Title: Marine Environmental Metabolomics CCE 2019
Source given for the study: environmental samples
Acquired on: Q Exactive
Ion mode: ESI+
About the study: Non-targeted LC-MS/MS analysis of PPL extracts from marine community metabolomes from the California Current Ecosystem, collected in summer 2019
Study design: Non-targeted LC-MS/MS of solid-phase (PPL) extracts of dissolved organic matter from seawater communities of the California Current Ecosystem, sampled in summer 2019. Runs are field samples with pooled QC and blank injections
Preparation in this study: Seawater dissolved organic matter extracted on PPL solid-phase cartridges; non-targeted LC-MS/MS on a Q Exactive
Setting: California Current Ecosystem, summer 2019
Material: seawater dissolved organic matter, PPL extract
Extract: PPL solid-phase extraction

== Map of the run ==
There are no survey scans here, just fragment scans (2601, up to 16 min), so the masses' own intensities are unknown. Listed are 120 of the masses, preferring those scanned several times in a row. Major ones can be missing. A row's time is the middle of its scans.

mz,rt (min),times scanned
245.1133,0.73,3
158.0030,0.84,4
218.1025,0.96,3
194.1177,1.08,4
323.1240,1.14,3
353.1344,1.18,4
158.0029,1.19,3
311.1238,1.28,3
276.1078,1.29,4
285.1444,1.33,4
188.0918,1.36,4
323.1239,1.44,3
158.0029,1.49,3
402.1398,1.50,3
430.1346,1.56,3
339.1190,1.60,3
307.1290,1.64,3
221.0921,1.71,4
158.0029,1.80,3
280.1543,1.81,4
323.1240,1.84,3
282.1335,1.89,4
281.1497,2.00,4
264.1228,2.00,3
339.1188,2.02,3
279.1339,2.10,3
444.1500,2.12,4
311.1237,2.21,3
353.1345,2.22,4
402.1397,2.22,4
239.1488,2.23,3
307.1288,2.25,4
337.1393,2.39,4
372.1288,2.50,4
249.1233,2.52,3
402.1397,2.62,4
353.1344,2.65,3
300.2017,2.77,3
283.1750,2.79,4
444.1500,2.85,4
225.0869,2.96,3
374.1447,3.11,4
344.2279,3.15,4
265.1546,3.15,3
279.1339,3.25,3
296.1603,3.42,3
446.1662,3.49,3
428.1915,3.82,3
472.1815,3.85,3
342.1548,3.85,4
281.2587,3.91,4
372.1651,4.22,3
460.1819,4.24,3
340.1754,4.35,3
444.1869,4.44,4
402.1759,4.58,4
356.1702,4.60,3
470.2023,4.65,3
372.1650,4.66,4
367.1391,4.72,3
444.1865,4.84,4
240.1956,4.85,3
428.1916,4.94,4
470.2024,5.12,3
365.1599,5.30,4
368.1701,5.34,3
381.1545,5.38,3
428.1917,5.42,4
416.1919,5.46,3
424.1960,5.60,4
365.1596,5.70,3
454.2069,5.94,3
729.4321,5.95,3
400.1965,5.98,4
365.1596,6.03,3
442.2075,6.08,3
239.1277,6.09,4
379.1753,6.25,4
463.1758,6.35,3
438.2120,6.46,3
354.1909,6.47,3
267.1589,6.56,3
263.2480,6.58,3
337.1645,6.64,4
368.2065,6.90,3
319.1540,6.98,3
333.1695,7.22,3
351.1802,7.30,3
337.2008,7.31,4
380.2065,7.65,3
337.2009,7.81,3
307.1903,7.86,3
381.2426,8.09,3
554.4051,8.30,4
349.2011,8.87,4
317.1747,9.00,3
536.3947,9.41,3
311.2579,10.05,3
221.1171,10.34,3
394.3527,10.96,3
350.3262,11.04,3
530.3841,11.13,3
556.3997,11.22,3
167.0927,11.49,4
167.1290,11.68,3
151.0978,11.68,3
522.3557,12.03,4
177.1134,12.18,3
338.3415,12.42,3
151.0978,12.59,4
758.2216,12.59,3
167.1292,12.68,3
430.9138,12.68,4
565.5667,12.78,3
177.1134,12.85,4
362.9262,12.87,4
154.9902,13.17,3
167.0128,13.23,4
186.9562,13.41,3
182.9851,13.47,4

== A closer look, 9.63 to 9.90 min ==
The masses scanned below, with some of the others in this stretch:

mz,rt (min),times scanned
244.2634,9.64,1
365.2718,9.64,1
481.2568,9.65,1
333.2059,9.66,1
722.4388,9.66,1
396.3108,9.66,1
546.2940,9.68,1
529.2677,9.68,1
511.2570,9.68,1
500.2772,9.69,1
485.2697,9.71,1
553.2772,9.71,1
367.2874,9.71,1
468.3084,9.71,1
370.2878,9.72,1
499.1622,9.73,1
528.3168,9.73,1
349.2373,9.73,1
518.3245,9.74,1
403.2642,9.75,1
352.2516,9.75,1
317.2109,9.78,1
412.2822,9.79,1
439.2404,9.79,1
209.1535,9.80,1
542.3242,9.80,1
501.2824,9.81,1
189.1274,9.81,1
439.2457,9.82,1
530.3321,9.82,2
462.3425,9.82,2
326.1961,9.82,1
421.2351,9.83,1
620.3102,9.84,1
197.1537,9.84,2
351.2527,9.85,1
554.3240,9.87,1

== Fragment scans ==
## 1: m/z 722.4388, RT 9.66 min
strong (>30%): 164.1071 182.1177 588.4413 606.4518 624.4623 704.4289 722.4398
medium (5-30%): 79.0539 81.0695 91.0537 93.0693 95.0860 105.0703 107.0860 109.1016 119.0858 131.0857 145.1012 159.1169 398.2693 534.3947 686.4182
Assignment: Ion C39H65NO9P+; neutral C39H64NO9P, RDBE 9; structure open.
Annotated peaks:
  79.0539: C6H7+
  81.0695: C6H9+
  91.0537: C7H7+
  93.0693: C7H9+
  95.0860: C7H11+
  105.0703: C8H9+
  107.0860: C8H11+
  109.1016: C8H13+
  119.0858: C9H11+
  131.0857: C10H11+
  159.1169: C12H15+
  164.1071: C10H14NO+
  182.1177: C10H16NO2+
  398.2693: C25H36NO3+
  686.4182: C39H61NO7P+ loss of 2 H2O
  704.4289: C39H63NO8P+ loss of H2O
  722.4398: C39H65NO9P+ precursor

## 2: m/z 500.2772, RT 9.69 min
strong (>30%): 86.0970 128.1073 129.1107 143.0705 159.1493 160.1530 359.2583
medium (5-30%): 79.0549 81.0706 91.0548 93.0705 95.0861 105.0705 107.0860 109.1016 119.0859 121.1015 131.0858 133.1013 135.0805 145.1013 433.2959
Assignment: Level 3: LPE 20:5 | C25H42NO7P | [M+H]+. The chain is known only by its carbons and double bonds.
Annotated peaks:
  79.0549: C6H7+
  81.0706: C6H9+
  91.0548: C7H7+
  93.0705: C7H9+
  95.0861: C7H11+
  105.0705: C8H9+
  107.0860: C8H11+
  109.1016: C8H13+
  119.0859: C9H11+
  128.1073: C7H14NO+
  131.0858: C10H11+
  135.0805: C9H11O+
  143.0705: C7H11O3+
  359.2583: C23H35O3+

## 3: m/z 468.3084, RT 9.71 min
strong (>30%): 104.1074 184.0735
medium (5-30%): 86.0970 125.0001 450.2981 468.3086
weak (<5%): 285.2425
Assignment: Level 3: LPC 14:0 | C22H46NO7P | [M+H]+.
Annotated peaks:
  86.0970: C5H12N+
  104.1074: C5H14NO+
  125.0001: C2H6O4P+
  184.0735: C5H15NO4P+
  285.2425: C17H33O3+
  450.2981: C22H45NO6P+ loss of H2O
  468.3086: C22H47NO7P+ precursor

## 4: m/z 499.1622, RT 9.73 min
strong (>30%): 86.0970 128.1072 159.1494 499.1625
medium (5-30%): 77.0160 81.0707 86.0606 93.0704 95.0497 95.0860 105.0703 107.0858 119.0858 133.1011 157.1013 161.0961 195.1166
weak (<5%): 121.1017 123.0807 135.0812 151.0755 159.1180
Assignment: Small ions: 159.1494 C8H19N2O+, 157.1013 C12H13+, 128.1072 C7H14NO+, 119.0858 C9H11+, 107.0858 C8H11+, 105.0703 C8H9+, 95.0860 C7H11+, 95.0497 C6H7O+, 93.0704 C7H9+, 86.0970 C5H12N+, 86.0606 C4H8NO+. Possible markers: 86.0970 (leucine or isoleucine immonium).

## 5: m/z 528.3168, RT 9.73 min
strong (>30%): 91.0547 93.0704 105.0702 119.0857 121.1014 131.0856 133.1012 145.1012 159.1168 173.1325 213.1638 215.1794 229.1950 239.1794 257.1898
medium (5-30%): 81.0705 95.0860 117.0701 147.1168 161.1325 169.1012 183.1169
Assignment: Ion formula probably C27H46NO9+. (p = 0.60).
Annotated peaks:
  81.0705: C6H9+
  91.0547: C7H7+
  93.0704: C7H9+
  95.0860: C7H11+
  105.0702: C8H9+
  117.0701: C9H9+
  119.0857: C9H11+
  131.0856: C10H11+
  147.1168: C11H15+
  159.1168: C12H15+
  161.1325: C12H17+
  169.1012: C13H13+
  173.1325: C13H17+
  183.1169: C14H15+
  213.1638: C16H21+
  215.1794: C16H23+
  229.1950: C17H25+
  239.1794: C18H23+
  257.1898: C18H25O+

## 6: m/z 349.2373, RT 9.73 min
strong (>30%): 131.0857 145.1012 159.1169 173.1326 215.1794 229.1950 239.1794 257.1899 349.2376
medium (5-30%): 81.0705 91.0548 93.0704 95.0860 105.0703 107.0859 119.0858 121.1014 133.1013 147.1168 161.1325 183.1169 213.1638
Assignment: The ion is C21H33O4+. (p = 1.00).
Annotated peaks:
  81.0705: C6H9+
  91.0548: C7H7+
  93.0704: C7H9+
  95.0860: C7H11+
  105.0703: C8H9+
  107.0859: C8H11+
  119.0858: C9H11+
  131.0857: C10H11+
  147.1168: C11H15+
  159.1169: C12H15+
  161.1325: C12H17+
  173.1326: C13H17+
  183.1169: C14H15+
  213.1638: C16H21+
  215.1794: C16H23+
  229.1950: C17H25+
  239.1794: C18H23+
  257.1899: C18H25O+ loss of C3H8O3
  349.2376: C21H33O4+ precursor

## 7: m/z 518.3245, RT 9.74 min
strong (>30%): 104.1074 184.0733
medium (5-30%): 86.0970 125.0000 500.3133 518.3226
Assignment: LPC 18:3, C26H48NO7P, [M+H]+; lysophosphatidylcholine by its class-specific fragments.
Annotated peaks:
  86.0970: C5H12N+
  104.1074: C5H14NO+
  125.0000: C2H6O4P+
  184.0733: C5H15NO4P+
  518.3226: C26H49NO7P+ precursor

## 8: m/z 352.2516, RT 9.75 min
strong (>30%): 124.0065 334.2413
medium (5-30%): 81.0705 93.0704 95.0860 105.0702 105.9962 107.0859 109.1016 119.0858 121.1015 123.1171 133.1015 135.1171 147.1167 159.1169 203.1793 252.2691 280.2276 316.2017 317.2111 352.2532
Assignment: Ion formula probably C17H38NO4S+. The call may need more than this one scan. (p = 0.64).
Annotated peaks:
  81.0705: C6H9+
  93.0704: C7H9+
  95.0860: C7H11+
  105.0702: C8H9+
  105.9962: C2H4NO2S+
  107.0859: C8H11+
  109.1016: C8H13+
  119.0858: C9H11+
  123.1171: C9H15+
  124.0065: C2H6NO3S+
  135.1171: C10H15+
  147.1167: C11H15+
  159.1169: C12H15+
  203.1793: C15H23+
  252.2691: C17H34N+
  280.2276: C17H30NO2+
  334.2413: C17H36NO3S+ loss of H2O
  352.2532: C17H38NO4S+ precursor

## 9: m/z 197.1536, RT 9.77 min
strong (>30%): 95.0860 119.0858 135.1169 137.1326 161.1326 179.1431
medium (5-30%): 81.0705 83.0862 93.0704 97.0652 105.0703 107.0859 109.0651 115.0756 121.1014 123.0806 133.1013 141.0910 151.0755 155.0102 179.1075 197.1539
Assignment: The ion is C12H21O2+. (p = 1.00).
Annotated peaks:
  81.0705: C6H9+
  83.0862: C6H11+
  93.0704: C7H9+
  95.0860: C7H11+
  97.0652: C6H9O+
  105.0703: C8H9+
  107.0859: C8H11+ loss of C4H10O2
  109.0651: C7H9O+ loss of C5H12O
  115.0756: C6H11O2+ loss of C6H10
  119.0858: C9H11+
  123.0806: C8H11O+ loss of C4H10O
  135.1169: C10H15+ loss of C2H6O2
  137.1326: C10H17+ loss of C2H4O2
  141.0910: C8H13O2+ loss of C4H8
  161.1326: C12H17+ loss of 2 H2O
  179.1431: C12H19O+ loss of H2O
  197.1539: C12H21O2+ precursor

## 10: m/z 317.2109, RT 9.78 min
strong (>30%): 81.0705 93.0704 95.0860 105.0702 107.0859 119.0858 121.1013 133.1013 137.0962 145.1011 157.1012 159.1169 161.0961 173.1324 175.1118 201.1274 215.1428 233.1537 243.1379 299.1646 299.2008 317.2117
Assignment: The ion is C20H29O3+. (p = 1.00).
Annotated peaks:
  81.0705: C6H9+
  93.0704: C7H9+
  95.0860: C7H11+
  105.0702: C8H9+
  107.0859: C8H11+
  119.0858: C9H11+
  137.0962: C9H13O+
  157.1012: C12H13+
  159.1169: C12H15+
  161.0961: C11H13O+
  173.1324: C13H17+
  175.1118: C12H15O+
  201.1274: C14H17O+
  215.1428: C15H19O+
  233.1537: C15H21O2+ loss of C5H8O
  243.1379: C16H19O2+ loss of C4H10O
  299.2008: C20H27O2+ loss of H2O
  317.2117: C20H29O3+ precursor

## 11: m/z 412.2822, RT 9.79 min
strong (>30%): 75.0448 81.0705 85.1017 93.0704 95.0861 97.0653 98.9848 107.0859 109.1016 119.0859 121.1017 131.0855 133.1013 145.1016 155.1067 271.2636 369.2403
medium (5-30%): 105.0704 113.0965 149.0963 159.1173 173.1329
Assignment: Likely the lipid LPE O-14:0 (C19H42NO6P, [M+H]+). A better scan would help confirm this. (p = 0.85).
Annotated peaks:
  75.0448: C3H7O2+
  81.0705: C6H9+
  85.1017: C6H13+
  93.0704: C7H9+
  95.0861: C7H11+
  97.0653: C6H9O+
  98.9848: H4O4P+
  105.0704: C8H9+
  107.0859: C8H11+
  109.1016: C8H13+
  113.0965: C7H13O+
  119.0859: C9H11+
  131.0855: C10H11+
  149.0963: C10H13O+
  155.1067: C9H15O2+
  159.1173: C12H15+
  173.1329: C13H17+
  271.2636: C17H35O2+
  369.2403: C17H38O6P+ loss of C2H5N

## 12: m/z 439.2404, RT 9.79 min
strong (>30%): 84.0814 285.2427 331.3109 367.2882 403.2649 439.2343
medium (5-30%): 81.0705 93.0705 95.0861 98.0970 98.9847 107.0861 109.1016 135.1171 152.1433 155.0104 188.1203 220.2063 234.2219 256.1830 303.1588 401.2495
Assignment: Neutral losses: HCl to 403.2649. Small ions: 135.1171 C10H15+, 109.1016 C8H13+, 107.0861 C8H11+, 98.0970 C6H12N+, 95.0861 C7H11+, 93.0705 C7H9+, 84.0814 C5H10N+, 81.0705 C6H9+. Possible markers: 84.0814 (lysine or pipecolate immonium).

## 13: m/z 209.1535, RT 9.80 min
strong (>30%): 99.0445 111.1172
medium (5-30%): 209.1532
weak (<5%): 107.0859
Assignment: The ion is C13H21O2+. (p = 1.00).
Annotated peaks:
  99.0445: C5H7O2+
  107.0859: C8H11+
  111.1172: C8H15+ loss of C5H6O2
  209.1532: C13H21O2+ precursor

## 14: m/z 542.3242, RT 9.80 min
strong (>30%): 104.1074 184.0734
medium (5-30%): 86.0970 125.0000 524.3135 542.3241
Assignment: Level 3: LPC 20:5 | C28H48NO7P | [M+H]+.
Annotated peaks:
  86.0970: C5H12N+
  104.1074: C5H14NO+
  125.0000: C2H6O4P+
  184.0734: C5H15NO4P+
  542.3241: C28H49NO7P+ precursor

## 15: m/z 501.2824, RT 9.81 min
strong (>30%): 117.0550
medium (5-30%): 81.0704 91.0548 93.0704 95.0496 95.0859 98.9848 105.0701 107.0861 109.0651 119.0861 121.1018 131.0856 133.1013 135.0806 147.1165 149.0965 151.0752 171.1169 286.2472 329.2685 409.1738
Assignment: A weak lead: LPG 16:0;O, C22H45O10P, [M+H]+. (p = 0.65).
Annotated peaks:
  81.0704: C6H9+
  91.0548: C7H7+
  93.0704: C7H9+
  95.0496: C6H7O+
  95.0859: C7H11+
  98.9848: H4O4P+
  105.0701: C8H9+
  107.0861: C8H11+
  109.0651: C7H9O+
  117.0550: C5H9O3+
  119.0861: C9H11+
  131.0856: C10H11+
  135.0806: C9H11O+
  147.1165: C11H15+
  149.0965: C10H13O+
  151.0752: C9H11O2+
  171.1169: C13H15+

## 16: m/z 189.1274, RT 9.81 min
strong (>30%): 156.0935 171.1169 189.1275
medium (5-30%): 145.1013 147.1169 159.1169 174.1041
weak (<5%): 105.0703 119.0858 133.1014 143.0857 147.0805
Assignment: The ion is C13H17O+. (p = 1.00).
Annotated peaks:
  105.0703: C8H9+ loss of C5H8O
  119.0858: C9H11+ loss of C4H6O
  143.0857: C11H11+ loss of C2H6O
  147.0805: C10H11O+ loss of C3H6
  147.1169: C11H15+ loss of C2H2O
  156.0935: C12H12+•
  159.1169: C12H15+ loss of CH2O
  171.1169: C13H15+ loss of H2O
  189.1275: C13H17O+ precursor

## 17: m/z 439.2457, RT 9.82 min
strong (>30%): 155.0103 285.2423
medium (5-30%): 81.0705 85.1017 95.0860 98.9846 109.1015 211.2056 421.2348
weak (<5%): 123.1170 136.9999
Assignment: The ion is C20H40O8P+. (p = 0.97). Class: Glycerophospholipids.
Annotated peaks:
  81.0705: C6H9+
  85.1017: C6H13+
  95.0860: C7H11+
  98.9846: H4O4P+
  109.1015: C8H13+
  123.1170: C9H15+
  136.9999: C3H6O4P+
  155.0103: C3H8O5P+
  211.2056: C14H27O+
  285.2423: C17H33O3+

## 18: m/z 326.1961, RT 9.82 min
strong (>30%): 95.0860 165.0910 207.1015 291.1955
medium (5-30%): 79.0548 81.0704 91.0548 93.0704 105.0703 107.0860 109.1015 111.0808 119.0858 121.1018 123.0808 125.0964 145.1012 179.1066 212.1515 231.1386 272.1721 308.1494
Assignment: The ion is C17H28NO5+. (p = 0.96).
Annotated peaks:
  79.0548: C6H7+
  81.0704: C6H9+
  91.0548: C7H7+
  93.0704: C7H9+
  95.0860: C7H11+
  105.0703: C8H9+
  107.0860: C8H11+
  109.1015: C8H13+
  111.0808: C7H11O+
  119.0858: C9H11+
  123.0808: C8H11O+
  125.0964: C8H13O+
  165.0910: C10H13O2+
  179.1066: C11H15O2+
  207.1015: C12H15O3+
  231.1386: C15H19O2+

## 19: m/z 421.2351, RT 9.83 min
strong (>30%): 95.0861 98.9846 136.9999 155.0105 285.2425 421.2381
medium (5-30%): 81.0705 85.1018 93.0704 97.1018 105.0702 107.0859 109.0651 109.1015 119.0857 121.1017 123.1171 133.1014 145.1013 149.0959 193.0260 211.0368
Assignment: A weak lead: LPG 14:0, C20H41O9P, [M+H-2H2O]+. (p = 0.51).
Annotated peaks:
  81.0705: C6H9+
  85.1018: C6H13+
  93.0704: C7H9+
  95.0861: C7H11+
  97.1018: C7H13+
  98.9846: H4O4P+
  105.0702: C8H9+
  107.0859: C8H11+
  109.0651: C7H9O+
  109.1015: C8H13+
  119.0857: C9H11+
  123.1171: C9H15+
  136.9999: C3H6O4P+
  149.0959: C10H13O+
  155.0105: C3H8O5P+
  193.0260: C6H10O5P+
  211.0368: C6H12O6P+
  285.2425: C17H33O3+
  421.2381: C20H38O7P+ precursor

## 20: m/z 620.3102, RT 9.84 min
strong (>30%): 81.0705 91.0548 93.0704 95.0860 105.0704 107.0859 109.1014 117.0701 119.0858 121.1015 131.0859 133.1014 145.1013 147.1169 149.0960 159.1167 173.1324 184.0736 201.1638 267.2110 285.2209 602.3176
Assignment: Small ions: 147.1169 C11H15+, 131.0859 C10H11+, 119.0858 C9H11+, 117.0701 C9H9+, 109.1014 C8H13+, 107.0859 C8H11+, 105.0704 C8H9+, 95.0860 C7H11+, 93.0704 C7H9+, 91.0548 C7H7+, 81.0705 C6H9+. Possible markers: 91.0548 (benzyl or tropylium).

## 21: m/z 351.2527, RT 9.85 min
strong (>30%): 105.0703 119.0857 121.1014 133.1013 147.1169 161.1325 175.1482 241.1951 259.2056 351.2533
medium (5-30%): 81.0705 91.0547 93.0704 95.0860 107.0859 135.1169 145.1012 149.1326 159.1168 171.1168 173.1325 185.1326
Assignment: Likely the lipid MG 18:4 (C21H34O4, [M+H]+). (p = 0.72).
Annotated peaks:
  81.0705: C6H9+
  91.0547: C7H7+
  93.0704: C7H9+
  95.0860: C7H11+
  105.0703: C8H9+
  107.0859: C8H11+
  119.0857: C9H11+
  135.1169: C10H15+
  147.1169: C11H15+
  149.1326: C11H17+
  159.1168: C12H15+
  161.1325: C12H17+
  171.1168: C13H15+
  173.1325: C13H17+
  175.1482: C13H19+
  185.1326: C14H17+
  241.1951: C18H25+
  259.2056: C18H27O+ loss of C3H8O3
  351.2533: C21H35O4+ precursor

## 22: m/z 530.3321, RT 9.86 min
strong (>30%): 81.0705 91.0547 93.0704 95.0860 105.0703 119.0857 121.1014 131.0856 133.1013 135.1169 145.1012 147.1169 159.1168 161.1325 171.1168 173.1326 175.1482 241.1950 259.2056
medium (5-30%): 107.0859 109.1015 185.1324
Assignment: C27H48NO9+; most likely C27H44O9 as [M+NH4]+. No structure assigned. (p = 0.97).
Annotated peaks:
  81.0705: C6H9+
  91.0547: C7H7+
  93.0704: C7H9+
  95.0860: C7H11+
  105.0703: C8H9+
  107.0859: C8H11+
  109.1015: C8H13+
  119.0857: C9H11+
  131.0856: C10H11+
  135.1169: C10H15+
  147.1169: C11H15+
  159.1168: C12H15+
  161.1325: C12H17+
  171.1168: C13H15+
  173.1326: C13H17+
  175.1482: C13H19+
  185.1324: C14H17+
  241.1950: C18H25+
  259.2056: C18H27O+

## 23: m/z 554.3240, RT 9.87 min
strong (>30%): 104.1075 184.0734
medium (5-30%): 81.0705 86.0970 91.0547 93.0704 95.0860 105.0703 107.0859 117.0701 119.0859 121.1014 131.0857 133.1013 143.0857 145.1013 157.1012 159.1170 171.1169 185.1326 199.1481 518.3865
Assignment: LPC 21:6, C29H48NO7P, [M+H]+; lysophosphatidylcholine by its class-specific fragments.
Annotated peaks:
  81.0705: C6H9+
  86.0970: C5H12N+
  91.0547: C7H7+
  93.0704: C7H9+
  95.0860: C7H11+
  104.1075: C5H14NO+
  105.0703: C8H9+
  107.0859: C8H11+
  117.0701: C9H9+
  119.0859: C9H11+
  131.0857: C10H11+
  143.0857: C11H11+
  157.1012: C12H13+
  159.1170: C12H15+
  171.1169: C13H15+
  184.0734: C5H15NO4P+
  185.1326: C14H17+
  199.1481: C15H19+

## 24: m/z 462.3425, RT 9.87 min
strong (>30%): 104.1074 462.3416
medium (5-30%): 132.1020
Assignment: The ion is C24H48NO7+. (p = 0.90).
Annotated peaks:
  104.1074: C5H14NO+
  132.1020: C6H14NO2+
  462.3416: C24H48NO7+ precursor

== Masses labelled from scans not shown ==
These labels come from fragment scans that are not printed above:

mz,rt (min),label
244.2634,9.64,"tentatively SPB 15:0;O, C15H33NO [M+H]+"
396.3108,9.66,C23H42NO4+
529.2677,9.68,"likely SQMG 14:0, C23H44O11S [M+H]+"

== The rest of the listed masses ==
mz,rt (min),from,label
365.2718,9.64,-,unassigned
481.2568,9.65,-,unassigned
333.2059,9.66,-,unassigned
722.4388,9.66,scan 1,C39H65NO9P+
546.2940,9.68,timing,probably [M+NH4]+ of the molecule that gives 529.2677 (likely SQMG 14:0)
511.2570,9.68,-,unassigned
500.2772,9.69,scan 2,"LPE 20:5, C25H42NO7P [M+H]+"
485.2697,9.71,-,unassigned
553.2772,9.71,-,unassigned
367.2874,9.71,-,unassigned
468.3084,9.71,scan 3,"LPC 14:0, C22H46NO7P [M+H]+"
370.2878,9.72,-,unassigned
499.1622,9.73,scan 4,unassigned
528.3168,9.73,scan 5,tentatively C27H46NO9+
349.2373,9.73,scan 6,C21H33O4+
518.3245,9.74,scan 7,"LPC 18:3, C26H48NO7P [M+H]+"
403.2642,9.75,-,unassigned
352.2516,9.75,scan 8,tentatively C17H38NO4S+
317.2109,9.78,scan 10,C20H29O3+
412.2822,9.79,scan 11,"likely LPE O-14:0, C19H42NO6P [M+H]+"
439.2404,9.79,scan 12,unassigned
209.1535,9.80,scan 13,C13H21O2+
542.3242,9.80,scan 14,"LPC 20:5, C28H48NO7P [M+H]+"
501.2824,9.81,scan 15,"tentatively LPG 16:0;O, C22H45O10P [M+H]+"
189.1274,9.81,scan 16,C13H17O+
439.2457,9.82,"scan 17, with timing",probably [M+H-H2O]+ of the molecule that gives 421.2351 (tentatively LPG 14:0)
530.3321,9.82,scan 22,probably C27H44O9 [M+NH4]+
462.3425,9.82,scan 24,C24H48NO7+
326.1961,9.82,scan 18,C17H28NO5+
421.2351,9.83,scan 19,"tentatively LPG 14:0, C20H41O9P [M+H-2H2O]+"
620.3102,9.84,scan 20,unassigned
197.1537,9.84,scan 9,C12H21O2+
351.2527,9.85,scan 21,"likely MG 18:4, C21H34O4 [M+H]+"
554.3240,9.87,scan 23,"LPC 21:6, C29H48NO7P [M+H]+"

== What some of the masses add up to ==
- At 9.68 min, 2 masses probably come from one molecule, likely SQMG 14:0 (C23H44O11S): 529.2677 [M+H]+ and 546.2940 [M+NH4]+.
- At 9.83 min, 2 masses probably come from one molecule, tentatively LPG 14:0 (C20H41O9P): 421.2351 [M+H-2H2O]+ and 439.2457 [M+H-H2O]+.